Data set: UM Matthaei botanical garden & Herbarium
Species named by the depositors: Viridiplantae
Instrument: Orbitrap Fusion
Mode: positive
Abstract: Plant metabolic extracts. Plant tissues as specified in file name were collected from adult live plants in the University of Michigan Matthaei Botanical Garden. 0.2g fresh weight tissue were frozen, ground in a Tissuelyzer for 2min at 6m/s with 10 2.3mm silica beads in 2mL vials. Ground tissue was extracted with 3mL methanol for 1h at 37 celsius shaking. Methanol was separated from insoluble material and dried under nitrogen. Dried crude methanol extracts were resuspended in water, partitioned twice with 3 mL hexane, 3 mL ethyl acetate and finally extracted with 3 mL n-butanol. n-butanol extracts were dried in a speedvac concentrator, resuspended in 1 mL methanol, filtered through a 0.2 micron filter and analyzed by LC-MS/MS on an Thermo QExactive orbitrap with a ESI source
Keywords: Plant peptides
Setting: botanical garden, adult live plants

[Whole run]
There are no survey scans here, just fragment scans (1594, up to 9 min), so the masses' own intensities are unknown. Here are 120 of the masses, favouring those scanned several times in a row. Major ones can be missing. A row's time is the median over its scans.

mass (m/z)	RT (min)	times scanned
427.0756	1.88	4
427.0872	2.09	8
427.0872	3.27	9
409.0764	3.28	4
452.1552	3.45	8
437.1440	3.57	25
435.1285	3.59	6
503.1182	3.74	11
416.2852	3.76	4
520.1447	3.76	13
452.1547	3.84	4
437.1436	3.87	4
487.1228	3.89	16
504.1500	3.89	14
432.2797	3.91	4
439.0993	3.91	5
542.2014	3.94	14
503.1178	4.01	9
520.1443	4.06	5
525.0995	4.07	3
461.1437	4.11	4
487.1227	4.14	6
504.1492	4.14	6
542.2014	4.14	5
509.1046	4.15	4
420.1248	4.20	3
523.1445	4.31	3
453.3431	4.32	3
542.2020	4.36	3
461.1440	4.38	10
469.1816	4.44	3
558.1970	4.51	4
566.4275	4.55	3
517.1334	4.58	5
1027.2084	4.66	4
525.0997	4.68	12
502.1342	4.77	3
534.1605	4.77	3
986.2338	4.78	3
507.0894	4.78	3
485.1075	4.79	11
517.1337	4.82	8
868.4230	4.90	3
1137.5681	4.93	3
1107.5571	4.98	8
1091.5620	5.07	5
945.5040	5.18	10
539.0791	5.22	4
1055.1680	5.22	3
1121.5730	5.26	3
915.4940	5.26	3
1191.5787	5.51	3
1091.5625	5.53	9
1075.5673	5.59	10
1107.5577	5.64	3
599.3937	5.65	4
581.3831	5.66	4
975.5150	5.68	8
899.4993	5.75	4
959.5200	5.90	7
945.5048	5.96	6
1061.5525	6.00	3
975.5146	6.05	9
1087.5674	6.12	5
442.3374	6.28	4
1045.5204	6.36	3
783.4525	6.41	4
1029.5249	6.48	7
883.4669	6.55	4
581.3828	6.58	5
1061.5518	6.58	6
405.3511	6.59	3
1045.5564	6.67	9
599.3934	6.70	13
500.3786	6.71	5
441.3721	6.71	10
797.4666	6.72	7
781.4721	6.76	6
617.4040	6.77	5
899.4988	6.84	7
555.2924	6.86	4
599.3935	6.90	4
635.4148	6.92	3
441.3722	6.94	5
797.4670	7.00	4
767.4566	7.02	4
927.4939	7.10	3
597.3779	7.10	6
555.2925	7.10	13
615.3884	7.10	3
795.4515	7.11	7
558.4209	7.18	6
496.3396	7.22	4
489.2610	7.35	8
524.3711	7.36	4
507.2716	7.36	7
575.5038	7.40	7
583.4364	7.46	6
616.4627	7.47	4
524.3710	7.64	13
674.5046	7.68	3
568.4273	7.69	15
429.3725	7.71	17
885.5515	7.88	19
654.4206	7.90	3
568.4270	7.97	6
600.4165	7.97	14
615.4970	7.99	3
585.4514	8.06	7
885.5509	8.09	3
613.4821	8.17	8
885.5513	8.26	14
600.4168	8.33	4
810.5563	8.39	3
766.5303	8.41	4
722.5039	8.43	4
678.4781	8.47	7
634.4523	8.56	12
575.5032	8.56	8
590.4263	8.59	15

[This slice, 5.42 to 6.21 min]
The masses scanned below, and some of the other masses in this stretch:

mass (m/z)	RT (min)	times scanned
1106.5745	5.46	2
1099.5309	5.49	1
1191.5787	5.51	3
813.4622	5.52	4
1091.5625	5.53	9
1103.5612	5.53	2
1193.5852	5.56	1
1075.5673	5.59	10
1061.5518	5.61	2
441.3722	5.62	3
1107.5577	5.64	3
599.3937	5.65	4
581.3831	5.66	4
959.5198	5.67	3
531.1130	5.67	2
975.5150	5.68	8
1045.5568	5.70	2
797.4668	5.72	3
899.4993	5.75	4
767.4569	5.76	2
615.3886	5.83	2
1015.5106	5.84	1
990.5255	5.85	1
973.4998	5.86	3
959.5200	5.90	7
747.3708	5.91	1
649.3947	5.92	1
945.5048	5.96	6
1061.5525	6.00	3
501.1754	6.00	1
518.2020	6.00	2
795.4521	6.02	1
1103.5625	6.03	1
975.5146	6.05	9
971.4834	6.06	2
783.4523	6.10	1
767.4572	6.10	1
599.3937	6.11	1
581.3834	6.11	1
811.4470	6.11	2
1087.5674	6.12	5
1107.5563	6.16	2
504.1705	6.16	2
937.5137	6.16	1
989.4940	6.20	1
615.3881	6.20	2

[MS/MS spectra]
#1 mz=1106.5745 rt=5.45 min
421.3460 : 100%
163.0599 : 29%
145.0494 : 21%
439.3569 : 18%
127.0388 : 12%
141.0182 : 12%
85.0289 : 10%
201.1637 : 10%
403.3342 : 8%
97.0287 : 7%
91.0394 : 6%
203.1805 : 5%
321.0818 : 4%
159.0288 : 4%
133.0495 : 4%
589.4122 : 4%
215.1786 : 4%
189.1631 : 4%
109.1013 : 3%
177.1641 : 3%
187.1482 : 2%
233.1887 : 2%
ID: [M+NH4]+ of C53H84O23; a weak lead is Pseudo-ginsenoside-RI3, CC1(C)CCC2(C(=O)OC3OCC(O)C(O)C3O)CCC3(C)C(=CCC4C5(C)CCC(OC6OC(COC7OC(C(=O)O)C(O)C(O)C7OC7OC(CO)C(O)C(O)C7O)C(O)C(O)C6O)C(C)(C)C5CCC43C)C2C1 or something close to it. Confidence 0.51. Class: Prenol lipids.
Assigned peaks:
- 85.0289 = C4H5O2+
- 91.0394 = C3H7O3+
- 97.0287 = C5H5O2+
- 127.0388 = C6H7O3+
- 141.0182 = C6H5O4+
- 145.0494 = C6H9O4+
- 159.0288 = C6H7O5+
- 163.0599 = C6H11O5+
- 321.0818 = C12H17O10+
- 403.3342 = C30H43+
- 421.3460 = C30H45O+
- 439.3569 = C30H47O2+

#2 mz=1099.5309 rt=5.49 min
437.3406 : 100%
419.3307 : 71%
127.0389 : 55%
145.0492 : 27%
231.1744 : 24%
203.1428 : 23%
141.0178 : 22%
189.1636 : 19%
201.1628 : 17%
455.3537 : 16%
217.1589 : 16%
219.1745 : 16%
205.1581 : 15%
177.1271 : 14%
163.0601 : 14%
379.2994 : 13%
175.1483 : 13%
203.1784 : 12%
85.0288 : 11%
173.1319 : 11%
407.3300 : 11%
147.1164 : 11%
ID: The ion is C54H83O23+. Confidence 0.93.
Assigned peaks:
- 85.0288 = C4H5O2+
- 127.0389 = C6H7O3+
- 141.0178 = C6H5O4+
- 145.0492 = C6H9O4+
- 147.1164 = C11H15+
- 163.0601 = C6H11O5+
- 173.1319 = C13H17+
- 177.1271 = C12H17O+
- 203.1428 = C14H19O+
- 205.1581 = C14H21O+
- 217.1589 = C15H21O+
- 219.1745 = C15H23O+
- 231.1744 = C16H23O+
- 379.2994 = C27H39O+
- 407.3300 = C29H43O+
- 419.3307 = C30H43O+
- 437.3406 = C30H45O2+
- 455.3537 = C30H47O3+

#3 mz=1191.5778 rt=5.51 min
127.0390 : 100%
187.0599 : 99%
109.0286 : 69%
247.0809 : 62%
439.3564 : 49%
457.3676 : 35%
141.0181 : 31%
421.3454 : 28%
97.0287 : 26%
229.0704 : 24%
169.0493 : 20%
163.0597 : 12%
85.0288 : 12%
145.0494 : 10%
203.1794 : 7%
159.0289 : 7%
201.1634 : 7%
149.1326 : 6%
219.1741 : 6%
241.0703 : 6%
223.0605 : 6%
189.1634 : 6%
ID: The ion is C57H91O26+. Confidence 0.98. Class: Organooxygen compounds.
Assigned peaks:
- 85.0288 = C4H5O2+
- 97.0287 = C5H5O2+
- 109.0286 = C6H5O2+
- 127.0390 = C6H7O3+
- 141.0181 = C6H5O4+
- 145.0494 = C6H9O4+
- 159.0289 = C6H7O5+
- 163.0597 = C6H11O5+
- 169.0493 = C8H9O4+
- 187.0599 = C8H11O5+
- 219.1741 = C15H23O+
- 223.0605 = C11H11O5+
- 229.0704 = C10H13O6+
- 241.0703 = C11H13O6+
- 247.0809 = C10H15O7+
- 421.3454 = C30H45O+
- 439.3564 = C30H47O2+
- 457.3676 = C30H49O3+

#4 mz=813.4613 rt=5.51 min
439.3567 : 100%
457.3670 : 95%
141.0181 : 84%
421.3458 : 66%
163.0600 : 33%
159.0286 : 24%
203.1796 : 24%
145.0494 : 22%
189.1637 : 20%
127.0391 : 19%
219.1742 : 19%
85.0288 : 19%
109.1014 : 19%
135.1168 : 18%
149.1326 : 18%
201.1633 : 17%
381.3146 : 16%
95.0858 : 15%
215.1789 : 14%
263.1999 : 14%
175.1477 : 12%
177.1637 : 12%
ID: [M+H]+ of C42H68O15; a weak lead is Kudzusaponin SA1, CC1(C)CC2C3=CCC4C5(C)CCC(OC6OC(C(=O)O)C(O)C(O)C6OC6OC(CO)C(O)C(O)C6O)C(C)(CO)C5CCC4(C)C3(C)CCC2(C)C(O)C1O or something close to it. Confidence 0.52.
Structure candidates for C42H68O15 [M+H]+, most likely first:
- Kudzusaponin SA1, CC1(C)CC2C3=CCC4C5(C)CCC(OC6OC(C(=O)O)C(O)C(O)C6OC6OC(CO)C(O)C(O)C6O)C(C)(CO)C5CCC4(C)C3(C)CCC2(C)C(O)C1O, p=0.16
- none of these, p=0.84
Assigned peaks:
- 85.0288 = C4H5O2+
- 95.0858 = C7H11+
- 109.1014 = C8H13+
- 127.0391 = C6H7O3+
- 141.0181 = C6H5O4+
- 145.0494 = C6H9O4+
- 159.0286 = C6H7O5+
- 163.0600 = C6H11O5+
- 215.1789 = C16H23+
- 219.1742 = C15H23O+
- 263.1999 = C17H27O2+
- 381.3146 = C27H41O+
- 421.3458 = C30H45O+
- 439.3567 = C30H47O2+
- 457.3670 = C30H49O3+

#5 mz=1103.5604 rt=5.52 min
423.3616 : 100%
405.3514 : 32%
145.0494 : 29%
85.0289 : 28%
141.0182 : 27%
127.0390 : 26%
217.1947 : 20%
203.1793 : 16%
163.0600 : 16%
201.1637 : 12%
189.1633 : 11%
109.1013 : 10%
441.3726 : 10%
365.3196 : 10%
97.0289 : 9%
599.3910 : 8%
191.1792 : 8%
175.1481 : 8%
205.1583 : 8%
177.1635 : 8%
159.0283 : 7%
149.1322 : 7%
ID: The ion is C54H87O23+. Confidence 0.99.
Assigned peaks:
- 85.0289 = C4H5O2+
- 97.0289 = C5H5O2+
- 109.1013 = C8H13+
- 127.0390 = C6H7O3+
- 141.0182 = C6H5O4+
- 145.0494 = C6H9O4+
- 159.0283 = C6H7O5+
- 163.0600 = C6H11O5+
- 191.1792 = C14H23+
- 205.1583 = C14H21O+
- 217.1947 = C16H25+
- 365.3196 = C27H41+
- 405.3514 = C30H45+
- 423.3616 = C30H47O+
- 441.3726 = C30H49O2+

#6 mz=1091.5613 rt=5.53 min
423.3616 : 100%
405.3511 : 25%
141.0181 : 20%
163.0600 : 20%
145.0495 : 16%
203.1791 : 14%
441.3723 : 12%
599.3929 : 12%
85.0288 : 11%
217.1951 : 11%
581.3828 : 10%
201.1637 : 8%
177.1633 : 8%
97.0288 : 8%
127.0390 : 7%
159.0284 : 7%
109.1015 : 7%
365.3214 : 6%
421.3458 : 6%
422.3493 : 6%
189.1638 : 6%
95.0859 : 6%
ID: [M+H]+ of C53H86O23: CC1(C)CC2C3=CCC4C5(C)CCC(OC6OC(C(=O)O)C(O)C(O)C6OC6OC(CO)C(O)C(O)C6OC6OC(CO)C(O)C(O)C6O)C(C)(CO)C5CCC4(C)C3(C)CCC2(C)CC1OC1OCC(O)C(O)C1O, or an isomer much like it. Confidence 0.92.
Assigned peaks:
- 85.0288 = C4H5O2+
- 95.0859 = C7H11+
- 97.0288 = C5H5O2+
- 109.1015 = C8H13+
- 127.0390 = C6H7O3+
- 141.0181 = C6H5O4+
- 145.0495 = C6H9O4+
- 159.0284 = C6H7O5+
- 163.0600 = C6H11O5+
- 217.1951 = C16H25+
- 365.3214 = C27H41+
- 405.3511 = C30H45+
- 421.3458 = C30H45O+
- 423.3616 = C30H47O+
- 441.3723 = C30H49O2+

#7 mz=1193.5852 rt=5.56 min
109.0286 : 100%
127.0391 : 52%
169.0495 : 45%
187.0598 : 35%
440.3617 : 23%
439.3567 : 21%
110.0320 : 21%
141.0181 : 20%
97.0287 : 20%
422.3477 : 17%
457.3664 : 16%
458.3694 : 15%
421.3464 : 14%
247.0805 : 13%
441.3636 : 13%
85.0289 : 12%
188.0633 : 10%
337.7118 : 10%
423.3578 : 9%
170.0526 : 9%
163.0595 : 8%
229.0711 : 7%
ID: Ion C57H91O26+, likely [M+H]+ of C57H90O26; structure open. Confidence 0.87. Class: Organooxygen compounds. What was isolated is the M+2 isotope of that ion.

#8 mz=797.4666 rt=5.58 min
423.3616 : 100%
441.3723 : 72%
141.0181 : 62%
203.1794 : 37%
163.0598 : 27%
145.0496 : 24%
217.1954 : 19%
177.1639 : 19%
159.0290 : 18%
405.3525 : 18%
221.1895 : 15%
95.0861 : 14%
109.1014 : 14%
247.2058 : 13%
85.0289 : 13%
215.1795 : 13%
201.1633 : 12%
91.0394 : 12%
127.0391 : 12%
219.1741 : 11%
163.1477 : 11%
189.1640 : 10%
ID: [M+H]+ of C42H68O14; a weak lead is Soyasaponin III, CC1(C)CC(O)C2(C)CCC3(C)C(=CCC4C5(C)CCC(OC6OC(C(=O)O)C(O)C(O)C6OC6OC(CO)C(O)C(O)C6O)C(C)(CO)C5CCC43C)C2C1 or something close to it. Confidence 0.52.
Structure candidates for C42H68O14 [M+H]+, most likely first:
- Soyasaponin III, CC1(C)CC(O)C2(C)CCC3(C)C(=CCC4C5(C)CCC(OC6OC(C(=O)O)C(O)C(O)C6OC6OC(CO)C(O)C(O)C6O)C(C)(CO)C5CCC43C)C2C1, p=0.29
- none of these, p=0.71
Assigned peaks:
- 85.0289 = C4H5O2+
- 91.0394 = C3H7O3+
- 95.0861 = C7H11+
- 109.1014 = C8H13+
- 127.0391 = C6H7O3+
- 141.0181 = C6H5O4+
- 145.0496 = C6H9O4+
- 159.0290 = C6H7O5+
- 163.0598 = C6H11O5+
- 163.1477 = C12H19+
- 215.1795 = C16H23+
- 217.1954 = C16H25+
- 219.1741 = C15H23O+
- 221.1895 = C15H25O+
- 247.2058 = C17H27O+
- 405.3525 = C30H45+
- 423.3616 = C30H47O+
- 441.3723 = C30H49O2+

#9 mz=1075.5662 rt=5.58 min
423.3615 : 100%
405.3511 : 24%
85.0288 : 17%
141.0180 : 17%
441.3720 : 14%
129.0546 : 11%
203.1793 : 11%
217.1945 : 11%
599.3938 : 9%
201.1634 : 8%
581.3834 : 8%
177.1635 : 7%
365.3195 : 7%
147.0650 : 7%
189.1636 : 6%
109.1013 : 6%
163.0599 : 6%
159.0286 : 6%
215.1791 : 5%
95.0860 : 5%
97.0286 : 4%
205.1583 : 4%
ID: Likely CC1OC(OC2CC(C)(C)CC3C4=CCC5C6(C)CCC(OC7OC(C(=O)O)C(O)C(O)C7OC7OC(CO)C(O)C(O)C7OC7OCC(O)C(O)C7O)C(C)(CO)C6CCC5(C)C4(C)CCC23C)C(O)C(O)C1O or a close isomer (C53H86O22, [M+H]+). Confidence 0.83.
Assigned peaks:
- 85.0288 = C4H5O2+
- 95.0860 = C7H11+
- 97.0286 = C5H5O2+
- 109.1013 = C8H13+
- 129.0546 = C6H9O3+
- 141.0180 = C6H5O4+
- 147.0650 = C6H11O4+
- 159.0286 = C6H7O5+
- 163.0599 = C6H11O5+
- 205.1583 = C14H21O+
- 215.1791 = C16H23+
- 217.1945 = C16H25+
- 365.3195 = C27H41+
- 405.3511 = C30H45+
- 423.3615 = C30H47O+
- 441.3720 = C30H49O2+
- 599.3938 = C36H55O7+

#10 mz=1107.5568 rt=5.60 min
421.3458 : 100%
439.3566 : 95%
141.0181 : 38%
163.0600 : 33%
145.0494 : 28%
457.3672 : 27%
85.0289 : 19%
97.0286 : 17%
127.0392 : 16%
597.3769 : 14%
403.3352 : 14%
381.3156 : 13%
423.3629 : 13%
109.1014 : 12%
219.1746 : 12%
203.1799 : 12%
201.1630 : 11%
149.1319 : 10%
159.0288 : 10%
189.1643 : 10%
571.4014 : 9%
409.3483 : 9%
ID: Ion C53H87O24+, likely [M+H]+ of C53H86O24; structure open. Confidence 0.99.
Structure candidates for C53H86O24 [M+H]+, most likely first:
- Soyasaponin A2, CC1(C)CC2C3=CCC4C5(C)CCC(OC6OC(C(=O)O)C(O)C(O)C6OC6OC(CO)C(O)C(O)C6O)C(C)(CO)C5CCC4(C)C3(C)CCC2(C)C(OC2OCC(O)C(OC3OC(CO)C(O)C(O)C3O)C2O)C1O, p=0.24
- CC1(C)CC2C3=CCC4C5(C)CCC(OC6OC(C(=O)O)C(O)C(O)C6OC6OC(CO)C(O)C(O)C6OC6OC(CO)C(O)C(O)C6O)C(C)(CO)C5CCC4(C)C3(C)CCC2(C)C(OC2OCC(O)C(O)C2O)C1O, p=0.10
- CC1(C)CC2C3=CCC4C5(C)CCC(OC6OC(C(=O)O)C(O)C(O)C6OC6OC(CO)C(O)C(O)C6O)C(C)(CO)C5CCC4(C)C3(C)CCC2(C)C(OC2OCC(O)C(O)C2OC2OC(CO)C(O)C(O)C2O)C1O, p=0.09
- none of these, p=0.57
Assigned peaks:
- 85.0289 = C4H5O2+
- 97.0286 = C5H5O2+
- 109.1014 = C8H13+
- 127.0392 = C6H7O3+
- 141.0181 = C6H5O4+
- 145.0494 = C6H9O4+
- 159.0288 = C6H7O5+
- 163.0600 = C6H11O5+
- 219.1746 = C15H23O+
- 381.3156 = C27H41O+
- 403.3352 = C30H43+
- 421.3458 = C30H45O+
- 423.3629 = C30H47O+
- 439.3566 = C30H47O2+
- 457.3672 = C30H49O3+

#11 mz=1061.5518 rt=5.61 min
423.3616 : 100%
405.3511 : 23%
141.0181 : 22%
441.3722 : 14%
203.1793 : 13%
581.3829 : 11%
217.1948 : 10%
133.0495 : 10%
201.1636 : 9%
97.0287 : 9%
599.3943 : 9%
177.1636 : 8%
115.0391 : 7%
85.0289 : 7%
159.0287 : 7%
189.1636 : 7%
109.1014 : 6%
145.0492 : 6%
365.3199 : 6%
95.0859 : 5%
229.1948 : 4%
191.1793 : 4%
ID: Ion C52H85O22+, likely [M+H]+ of C52H84O22; structure open. Confidence 0.79.
Assigned peaks:
- 85.0289 = C4H5O2+
- 95.0859 = C7H11+
- 97.0287 = C5H5O2+
- 109.1014 = C8H13+
- 115.0391 = C5H7O3+
- 133.0495 = C5H9O4+
- 141.0181 = C6H5O4+
- 145.0492 = C6H9O4+
- 159.0287 = C6H7O5+
- 191.1793 = C14H23+
- 217.1948 = C16H25+
- 229.1948 = C17H25+
- 365.3199 = C27H41+
- 405.3511 = C30H45+
- 423.3616 = C30H47O+
- 441.3722 = C30H49O2+
- 599.3943 = C36H55O7+

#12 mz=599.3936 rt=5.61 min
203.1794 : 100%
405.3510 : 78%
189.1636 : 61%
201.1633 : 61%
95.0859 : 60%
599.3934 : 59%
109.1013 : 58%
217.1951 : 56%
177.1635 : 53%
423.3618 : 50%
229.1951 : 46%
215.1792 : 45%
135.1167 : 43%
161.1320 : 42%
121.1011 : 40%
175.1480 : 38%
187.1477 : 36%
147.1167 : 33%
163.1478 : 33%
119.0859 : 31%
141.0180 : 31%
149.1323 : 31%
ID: [M+H-2H2O]+ of C36H58O9; a weak lead is soyasapogenol B 3-O-beta-glucuronide, CC1(C)CC(O)C2(C)CCC3(C)C(=CCC4C5(C)CCC(OC6OC(C(=O)O)C(O)C(O)C6O)C(C)(CO)C5CCC43C)C2C1 or something close to it. Confidence 0.51.
Structure candidates for C36H58O9 [M+H-2H2O]+, most likely first:
- soyasapogenol B 3-O-beta-glucuronide, CC1(C)CC(O)C2(C)CCC3(C)C(=CCC4C5(C)CCC(OC6OC(C(=O)O)C(O)C(O)C6O)C(C)(CO)C5CCC43C)C2C1, p=0.24
- none of these, p=0.76
Assigned peaks:
- 95.0859 = C7H11+
- 109.1013 = C8H13+
- 119.0859 = C9H11+
- 121.1011 = C9H13+
- 141.0180 = C6H5O4+
- 147.1167 = C11H15+
- 163.1478 = C12H19+
- 187.1477 = C14H19+
- 215.1792 = C16H23+
- 217.1951 = C16H25+
- 229.1951 = C17H25+
- 405.3510 = C30H45+
- 423.3618 = C30H47O+
- 599.3934 = C36H55O7+ (precursor)

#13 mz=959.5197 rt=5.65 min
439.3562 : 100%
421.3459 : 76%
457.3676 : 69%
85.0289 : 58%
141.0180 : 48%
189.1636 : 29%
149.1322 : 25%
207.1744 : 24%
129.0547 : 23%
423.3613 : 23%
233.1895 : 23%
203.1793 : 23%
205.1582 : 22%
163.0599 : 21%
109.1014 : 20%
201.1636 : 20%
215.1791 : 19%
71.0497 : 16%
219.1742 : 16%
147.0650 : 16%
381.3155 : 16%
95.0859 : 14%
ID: Ion C48H79O19+, likely [M+H]+ of C48H78O19; structure open. Confidence 0.99.
Structure candidates for C48H78O19 [M+H]+, most likely first:
- CC1OC(OC2C(OC3C(OC4CCC5(C)C(CCC6(C)C5CC=C5C7CC(C)(CO)CC(O)C7(C)CCC56C)C4(C)CO)OC(C(=O)O)C(O)C3O)OC(CO)C(O)C2O)C(O)C(O)C1O, p=0.20
- soyasaponin A3, CC1OC(OC2C(OC3C(OC4CCC5(C)C(CCC6(C)C5CC=C5C7CC(C)(C)C(O)C(O)C7(C)CCC56C)C4(C)CO)OC(C(=O)O)C(O)C3O)OC(CO)C(O)C2O)C(O)C(O)C1O, p=0.10
- none of these, p=0.70
Assigned peaks:
- 71.0497 = C4H7O+
- 85.0289 = C4H5O2+
- 95.0859 = C7H11+
- 109.1014 = C8H13+
- 129.0547 = C6H9O3+
- 141.0180 = C6H5O4+
- 147.0650 = C6H11O4+
- 163.0599 = C6H11O5+
- 205.1582 = C14H21O+
- 207.1744 = C14H23O+
- 215.1791 = C16H23+
- 219.1742 = C15H23O+
- 233.1895 = C16H25O+
- 381.3155 = C27H41O+
- 421.3459 = C30H45O+
- 423.3613 = C30H47O+
- 439.3562 = C30H47O2+
- 457.3676 = C30H49O3+

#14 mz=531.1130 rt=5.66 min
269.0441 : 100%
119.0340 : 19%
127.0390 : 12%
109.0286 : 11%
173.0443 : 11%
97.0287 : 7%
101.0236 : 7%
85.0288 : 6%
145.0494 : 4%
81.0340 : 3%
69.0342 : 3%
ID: The ion is C25H23O13+. Confidence 0.99.
Assigned peaks:
- 85.0288 = C4H5O2+
- 97.0287 = C5H5O2+
- 101.0236 = C4H5O3+
- 109.0286 = C6H5O2+
- 119.0340 = C4H7O4+
- 127.0390 = C6H7O3+
- 145.0494 = C6H9O4+
- 173.0443 = C7H9O5+
- 269.0441 = C15H9O5+

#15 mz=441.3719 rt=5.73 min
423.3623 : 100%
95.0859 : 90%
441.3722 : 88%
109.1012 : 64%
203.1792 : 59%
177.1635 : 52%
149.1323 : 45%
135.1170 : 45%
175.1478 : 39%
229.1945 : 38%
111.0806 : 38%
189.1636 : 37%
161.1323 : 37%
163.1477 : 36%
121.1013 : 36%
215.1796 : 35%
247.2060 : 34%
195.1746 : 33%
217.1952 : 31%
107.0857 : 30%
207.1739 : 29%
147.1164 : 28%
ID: The ion is C30H49O2+. Confidence 1.00. Class: Prenol lipids.
Assigned peaks:
- 95.0859 = C7H11+
- 107.0857 = C8H11+
- 109.1012 = C8H13+
- 111.0806 = C7H11O+
- 121.1013 = C9H13+
- 147.1164 = C11H15+
- 163.1477 = C12H19+
- 195.1746 = C13H23O+
- 207.1739 = C14H23O+
- 215.1796 = C16H23+
- 217.1952 = C16H25+
- 229.1945 = C17H25+
- 247.2060 = C17H27O+
- 423.3623 = C30H47O+ (H2O lost)
- 441.3722 = C30H49O2+ (precursor)

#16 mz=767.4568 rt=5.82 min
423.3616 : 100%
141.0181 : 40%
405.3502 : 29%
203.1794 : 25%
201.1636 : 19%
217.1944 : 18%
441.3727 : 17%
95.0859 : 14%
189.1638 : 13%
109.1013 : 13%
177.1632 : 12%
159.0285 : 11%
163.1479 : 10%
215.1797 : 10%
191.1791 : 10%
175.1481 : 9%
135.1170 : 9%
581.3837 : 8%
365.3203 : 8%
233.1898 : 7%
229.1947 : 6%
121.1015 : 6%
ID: Likely Soyasaponin IV, CC1(C)CC(O)C2(C)CCC3(C)C(=CCC4C5(C)CCC(OC6OC(C(=O)O)C(O)C(O)C6OC6OCC(O)C(O)C6O)C(C)(CO)C5CCC43C)C2C1 or a close isomer (C41H66O13, [M+H]+). Confidence 0.83.
Assigned peaks:
- 95.0859 = C7H11+
- 109.1013 = C8H13+
- 121.1015 = C9H13+
- 141.0181 = C6H5O4+
- 159.0285 = C6H7O5+
- 163.1479 = C12H19+
- 191.1791 = C14H23+
- 215.1797 = C16H23+
- 217.1944 = C16H25+
- 229.1947 = C17H25+
- 233.1898 = C16H25O+
- 365.3203 = C27H41+
- 405.3502 = C30H45+
- 423.3616 = C30H47O+
- 441.3727 = C30H49O2+

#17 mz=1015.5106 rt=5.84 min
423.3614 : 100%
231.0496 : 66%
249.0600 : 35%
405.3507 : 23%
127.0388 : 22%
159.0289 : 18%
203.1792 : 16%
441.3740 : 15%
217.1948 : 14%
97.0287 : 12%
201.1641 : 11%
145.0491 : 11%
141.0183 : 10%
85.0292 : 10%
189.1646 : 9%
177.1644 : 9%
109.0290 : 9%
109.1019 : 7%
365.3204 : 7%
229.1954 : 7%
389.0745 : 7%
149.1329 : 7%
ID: Ion C50H79O21+, likely [M+H]+ of C50H78O21; structure open. Confidence 0.72.
Assigned peaks:
- 85.0292 = C4H5O2+
- 97.0287 = C5H5O2+
- 109.0290 = C6H5O2+
- 109.1019 = C8H13+
- 127.0388 = C6H7O3+
- 141.0183 = C6H5O4+
- 145.0491 = C6H9O4+
- 159.0289 = C6H7O5+
- 217.1948 = C16H25+
- 229.1954 = C17H25+
- 231.0496 = C9H11O7+
- 249.0600 = C9H13O8+
- 365.3204 = C27H41+
- 405.3507 = C30H45+
- 423.3614 = C30H47O+
- 441.3740 = C30H49O2+

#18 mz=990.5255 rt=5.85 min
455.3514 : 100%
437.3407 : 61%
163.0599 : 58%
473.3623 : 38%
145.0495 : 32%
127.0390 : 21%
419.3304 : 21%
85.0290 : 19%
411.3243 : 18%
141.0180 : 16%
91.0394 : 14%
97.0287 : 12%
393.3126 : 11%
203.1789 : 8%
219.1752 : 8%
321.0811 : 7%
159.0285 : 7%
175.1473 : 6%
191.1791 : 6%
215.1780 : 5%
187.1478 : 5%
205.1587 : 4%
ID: Ion C48H80NO20+, likely [M+NH4]+ of C48H76O20; structure open. Confidence 0.99.
Assigned peaks:
- 85.0290 = C4H5O2+
- 91.0394 = C3H7O3+
- 97.0287 = C5H5O2+
- 127.0390 = C6H7O3+
- 141.0180 = C6H5O4+
- 145.0495 = C6H9O4+
- 159.0285 = C6H7O5+
- 163.0599 = C6H11O5+
- 187.1478 = C14H19+
- 191.1791 = C14H23+
- 205.1587 = C14H21O+
- 219.1752 = C15H23O+
- 321.0811 = C12H17O10+
- 411.3243 = C28H43O2+
- 419.3304 = C30H43O+
- 437.3407 = C30H45O2+
- 455.3514 = C30H47O3+
- 473.3623 = C30H49O4+

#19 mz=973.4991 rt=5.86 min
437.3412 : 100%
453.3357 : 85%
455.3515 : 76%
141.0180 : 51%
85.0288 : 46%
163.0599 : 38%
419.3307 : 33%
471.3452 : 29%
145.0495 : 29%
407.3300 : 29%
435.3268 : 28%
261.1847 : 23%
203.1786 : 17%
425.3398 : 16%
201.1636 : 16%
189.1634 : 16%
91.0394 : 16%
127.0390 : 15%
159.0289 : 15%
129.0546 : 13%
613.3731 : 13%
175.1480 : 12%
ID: Appears at about the same time as scan 18, and the two masses fit one molecule, C48H76O20, as [M+NH4]+ there and [M+H]+ here. [M+H]+ of C48H76O20; a weak lead is CC1(C)CCC2(C(=O)OC3OC(CO)C(O)C(O)C3O)CCC3(C)C(=CCC4C5(C)CCC(OC6OC(C(=O)O)C(O)C(O)C6OC6OC(CO)C(O)C(O)C6O)C(C)(CO)C5CCC43C)C2C1 or something close to it. Confidence 0.52.
Assigned peaks:
- 85.0288 = C4H5O2+
- 91.0394 = C3H7O3+
- 127.0390 = C6H7O3+
- 129.0546 = C6H9O3+
- 141.0180 = C6H5O4+
- 145.0495 = C6H9O4+
- 159.0289 = C6H7O5+
- 163.0599 = C6H11O5+
- 261.1847 = C17H25O2+
- 407.3300 = C29H43O+
- 419.3307 = C30H43O+
- 425.3398 = C29H45O2+
- 435.3268 = C30H43O2+
- 437.3412 = C30H45O2+
- 453.3357 = C30H45O3+
- 455.3515 = C30H47O3+
- 471.3452 = C30H47O4+
- 613.3731 = C36H53O8+

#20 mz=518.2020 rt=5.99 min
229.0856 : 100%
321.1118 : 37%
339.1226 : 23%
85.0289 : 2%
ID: Ion C26H32NO10+, likely [M+NH4]+ of C26H28O10; structure open. Confidence 0.95.
Assigned peaks:
- 229.0856 = C14H13O3+
- 321.1118 = C20H17O4+
- 339.1226 = C20H19O5+

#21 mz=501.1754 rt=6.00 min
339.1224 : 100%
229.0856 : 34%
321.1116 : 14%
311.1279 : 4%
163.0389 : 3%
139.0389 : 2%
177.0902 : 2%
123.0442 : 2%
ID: Elutes with scan 20, and together they fit one molecule, C26H28O10, as [M+NH4]+ there and [M+H]+ here. So this ion is probably C26H29O10+.
Assigned peaks:
- 229.0856 = C14H13O3+
- 321.1116 = C20H17O4+
- 339.1224 = C20H19O5+

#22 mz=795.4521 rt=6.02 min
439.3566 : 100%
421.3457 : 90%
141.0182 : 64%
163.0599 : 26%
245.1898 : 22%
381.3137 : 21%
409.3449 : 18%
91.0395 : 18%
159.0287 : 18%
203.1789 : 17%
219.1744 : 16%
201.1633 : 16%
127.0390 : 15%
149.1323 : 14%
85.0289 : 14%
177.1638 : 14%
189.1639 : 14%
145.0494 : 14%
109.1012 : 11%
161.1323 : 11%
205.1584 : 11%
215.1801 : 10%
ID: Ion C42H67O14+, likely [M+H]+ of C42H66O14; structure open. Confidence 0.84.
Structure candidates for C42H66O14 [M+H]+, most likely first:
- CC1(C)CC(=O)C2(C)CCC3(C)C(=CCC4C5(C)CCC(OC6OC(C(=O)O)C(O)C(O)C6OC6OC(CO)C(O)C(O)C6O)C(C)(CO)C5CCC43C)C2C1, p=0.11
- none of these, p=0.89
Assigned peaks:
- 85.0289 = C4H5O2+
- 91.0395 = C3H7O3+
- 109.1012 = C8H13+
- 127.0390 = C6H7O3+
- 141.0182 = C6H5O4+
- 145.0494 = C6H9O4+
- 159.0287 = C6H7O5+
- 163.0599 = C6H11O5+
- 205.1584 = C14H21O+
- 215.1801 = C16H23+
- 219.1744 = C15H23O+
- 245.1898 = C17H25O+
- 381.3137 = C27H41O+
- 409.3449 = C29H45O+
- 421.3457 = C30H45O+
- 439.3566 = C30H47O2+

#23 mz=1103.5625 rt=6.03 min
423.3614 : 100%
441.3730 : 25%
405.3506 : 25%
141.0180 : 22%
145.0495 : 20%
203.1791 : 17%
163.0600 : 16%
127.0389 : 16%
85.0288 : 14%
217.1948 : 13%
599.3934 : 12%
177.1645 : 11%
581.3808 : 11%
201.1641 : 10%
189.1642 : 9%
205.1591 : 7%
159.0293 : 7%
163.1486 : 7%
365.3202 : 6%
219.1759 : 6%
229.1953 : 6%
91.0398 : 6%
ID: The ion is C54H87O23+. Confidence 0.99.
Assigned peaks:
- 85.0288 = C4H5O2+
- 91.0398 = C3H7O3+
- 127.0389 = C6H7O3+
- 141.0180 = C6H5O4+
- 145.0495 = C6H9O4+
- 159.0293 = C6H7O5+
- 163.0600 = C6H11O5+
- 163.1486 = C12H19+
- 205.1591 = C14H21O+
- 217.1948 = C16H25+
- 229.1953 = C17H25+
- 365.3202 = C27H41+
- 405.3506 = C30H45+
- 423.3614 = C30H47O+
- 441.3730 = C30H49O2+

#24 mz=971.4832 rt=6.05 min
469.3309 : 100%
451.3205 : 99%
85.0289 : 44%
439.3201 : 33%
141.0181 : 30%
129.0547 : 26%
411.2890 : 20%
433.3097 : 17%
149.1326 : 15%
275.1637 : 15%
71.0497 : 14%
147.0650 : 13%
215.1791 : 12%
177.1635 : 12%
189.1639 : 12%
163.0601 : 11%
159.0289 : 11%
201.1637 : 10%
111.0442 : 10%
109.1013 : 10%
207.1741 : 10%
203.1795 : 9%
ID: [M+H]+ of C48H74O20; a weak lead is CC1OC(OC2C(OC3C(OC4CCC5(C)C(CCC6(C)C5CC=C5C7CC(C)(C(=O)O)CC(=O)C7(C)CCC56C)C4(C)CO)OC(C(=O)O)C(O)C3O)OC(CO)C(O)C2O)C(O)C(O)C1O or something close to it. Confidence 0.51.
Assigned peaks:
- 71.0497 = C4H7O+
- 85.0289 = C4H5O2+
- 109.1013 = C8H13+
- 111.0442 = C6H7O2+
- 129.0547 = C6H9O3+
- 141.0181 = C6H5O4+
- 147.0650 = C6H11O4+
- 159.0289 = C6H7O5+
- 163.0601 = C6H11O5+
- 207.1741 = C14H23O+
- 215.1791 = C16H23+
- 275.1637 = C17H23O3+
- 411.2890 = C27H39O3+
- 433.3097 = C30H41O2+
- 439.3201 = C29H43O3+
- 451.3205 = C30H43O3+
- 469.3309 = C30H45O4+

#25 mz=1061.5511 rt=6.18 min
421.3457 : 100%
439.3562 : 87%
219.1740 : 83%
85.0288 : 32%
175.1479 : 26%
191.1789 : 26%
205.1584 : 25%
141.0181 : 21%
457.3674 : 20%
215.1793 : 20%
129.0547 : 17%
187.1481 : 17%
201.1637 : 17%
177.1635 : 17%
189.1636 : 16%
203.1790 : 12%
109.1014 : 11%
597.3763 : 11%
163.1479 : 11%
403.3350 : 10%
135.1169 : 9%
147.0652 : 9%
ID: Ion C52H85O22+, likely [M+H]+ of C52H84O22; structure open. Confidence 0.93.
Assigned peaks:
- 85.0288 = C4H5O2+
- 109.1014 = C8H13+
- 129.0547 = C6H9O3+
- 141.0181 = C6H5O4+
- 147.0652 = C6H11O4+
- 163.1479 = C12H19+
- 187.1481 = C14H19+
- 191.1789 = C14H23+
- 205.1584 = C14H21O+
- 215.1793 = C16H23+
- 219.1740 = C15H23O+
- 403.3350 = C30H43+
- 421.3457 = C30H45O+
- 439.3562 = C30H47O2+
- 457.3674 = C30H49O3+
- 597.3763 = C36H53O7+

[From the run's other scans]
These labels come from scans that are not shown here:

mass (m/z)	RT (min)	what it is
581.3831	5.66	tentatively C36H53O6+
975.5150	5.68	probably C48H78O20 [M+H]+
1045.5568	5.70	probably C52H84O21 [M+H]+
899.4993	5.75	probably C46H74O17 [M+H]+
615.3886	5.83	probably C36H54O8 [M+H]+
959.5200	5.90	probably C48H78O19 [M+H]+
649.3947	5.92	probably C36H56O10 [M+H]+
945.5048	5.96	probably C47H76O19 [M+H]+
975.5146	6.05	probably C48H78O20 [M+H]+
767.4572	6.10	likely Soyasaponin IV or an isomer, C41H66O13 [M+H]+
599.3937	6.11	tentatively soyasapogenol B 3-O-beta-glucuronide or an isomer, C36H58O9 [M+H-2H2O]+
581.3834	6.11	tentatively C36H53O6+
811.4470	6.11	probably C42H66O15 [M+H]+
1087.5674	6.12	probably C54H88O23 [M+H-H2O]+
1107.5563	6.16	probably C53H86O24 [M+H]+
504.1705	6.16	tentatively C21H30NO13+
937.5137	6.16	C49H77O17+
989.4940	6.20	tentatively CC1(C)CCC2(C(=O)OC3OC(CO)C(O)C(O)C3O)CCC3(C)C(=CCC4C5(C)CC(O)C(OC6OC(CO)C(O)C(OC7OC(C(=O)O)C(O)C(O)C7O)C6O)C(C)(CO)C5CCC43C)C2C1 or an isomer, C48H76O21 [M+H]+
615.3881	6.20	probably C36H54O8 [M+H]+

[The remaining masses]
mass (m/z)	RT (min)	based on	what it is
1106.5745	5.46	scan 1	tentatively Pseudo-ginsenoside-RI3 or an isomer, C53H84O23 [M+NH4]+
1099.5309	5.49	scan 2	C54H83O23+
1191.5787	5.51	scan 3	C57H91O26+
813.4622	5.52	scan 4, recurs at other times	tentatively Kudzusaponin SA1 or an isomer, C42H68O15 [M+H]+ (perhaps background, or a peak's tail)
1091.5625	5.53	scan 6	CC1(C)CC2C3=CCC4C5(C)CCC(OC6OC(C(=O)O)C(O)C(O)C6OC6OC(CO)C(O)C(O)C6OC6OC(CO)C(O)C(O)C6O)C(C)(CO)C5CCC4(C)C3(C)CCC2(C)CC1OC1OCC(O)C(O)C1O or an isomer, C53H86O23 [M+H]+
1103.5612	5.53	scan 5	C54H87O23+
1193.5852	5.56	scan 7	perhaps an isotope peak of C57H91O26+
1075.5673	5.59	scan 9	likely CC1OC(OC2CC(C)(C)CC3C4=CCC5C6(C)CCC(OC7OC(C(=O)O)C(O)C(O)C7OC7OC(CO)C(O)C(O)C7OC7OCC(O)C(O)C7O)C(C)(CO)C6CCC5(C)C4(C)CCC23C)C(O)C(O)C1O or an isomer, C53H86O22 [M+H]+
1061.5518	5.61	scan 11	probably C52H84O22 [M+H]+
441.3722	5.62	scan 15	C30H49O2+
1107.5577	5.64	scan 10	probably C53H86O24 [M+H]+
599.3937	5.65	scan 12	tentatively soyasapogenol B 3-O-beta-glucuronide or an isomer, C36H58O9 [M+H-2H2O]+
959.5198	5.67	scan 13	probably C48H78O19 [M+H]+
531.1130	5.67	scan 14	C25H23O13+
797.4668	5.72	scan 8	tentatively Soyasaponin III or an isomer, C42H68O14 [M+H]+
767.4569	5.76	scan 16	likely Soyasaponin IV or an isomer, C41H66O13 [M+H]+
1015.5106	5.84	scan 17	probably C50H78O21 [M+H]+
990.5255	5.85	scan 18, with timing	probably [M+NH4]+ of the molecule that gives 973.4998 (C48H76O20)
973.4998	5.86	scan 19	tentatively CC1(C)CCC2(C(=O)OC3OC(CO)C(O)C(O)C3O)CCC3(C)C(=CCC4C5(C)CCC(OC6OC(C(=O)O)C(O)C(O)C6OC6OC(CO)C(O)C(O)C6O)C(C)(CO)C5CCC43C)C2C1 or an isomer, C48H76O20 [M+H]+
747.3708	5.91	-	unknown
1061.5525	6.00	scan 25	probably C52H84O22 [M+H]+
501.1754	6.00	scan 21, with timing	probably [M+H]+ of the molecule that gives 518.2020 (C26H28O10)
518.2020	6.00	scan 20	probably C26H28O10 [M+NH4]+
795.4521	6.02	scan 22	probably C42H66O14 [M+H]+
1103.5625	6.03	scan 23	C54H87O23+
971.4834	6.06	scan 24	tentatively CC1OC(OC2C(OC3C(OC4CCC5(C)C(CCC6(C)C5CC=C5C7CC(C)(C(=O)O)CC(=O)C7(C)CCC56C)C4(C)CO)OC(C(=O)O)C(O)C3O)OC(CO)C(O)C2O)C(O)C(O)C1O or an isomer, C48H74O20 [M+H]+
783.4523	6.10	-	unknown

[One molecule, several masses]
- At 5.86 min, 2 masses probably come from one molecule, tentatively CC1(C)CCC2(C(=O)OC3OC(CO)C(O)C(O)C3O)CCC3(C)C(=CCC4C5(C)CCC(OC6OC(C(=O)O)C(O)C(O)C6OC6OC(CO)C(O)C(O)C6O)C(C)(CO)C5CCC43C)C2C1 or an isomer (C48H76O20): 973.4998 [M+H]+ and 990.5255 [M+NH4]+.
- At 6.00 min, 2 masses probably come from one molecule, C26H28O10: 518.2020 [M+NH4]+ and 501.1754 [M+H]+.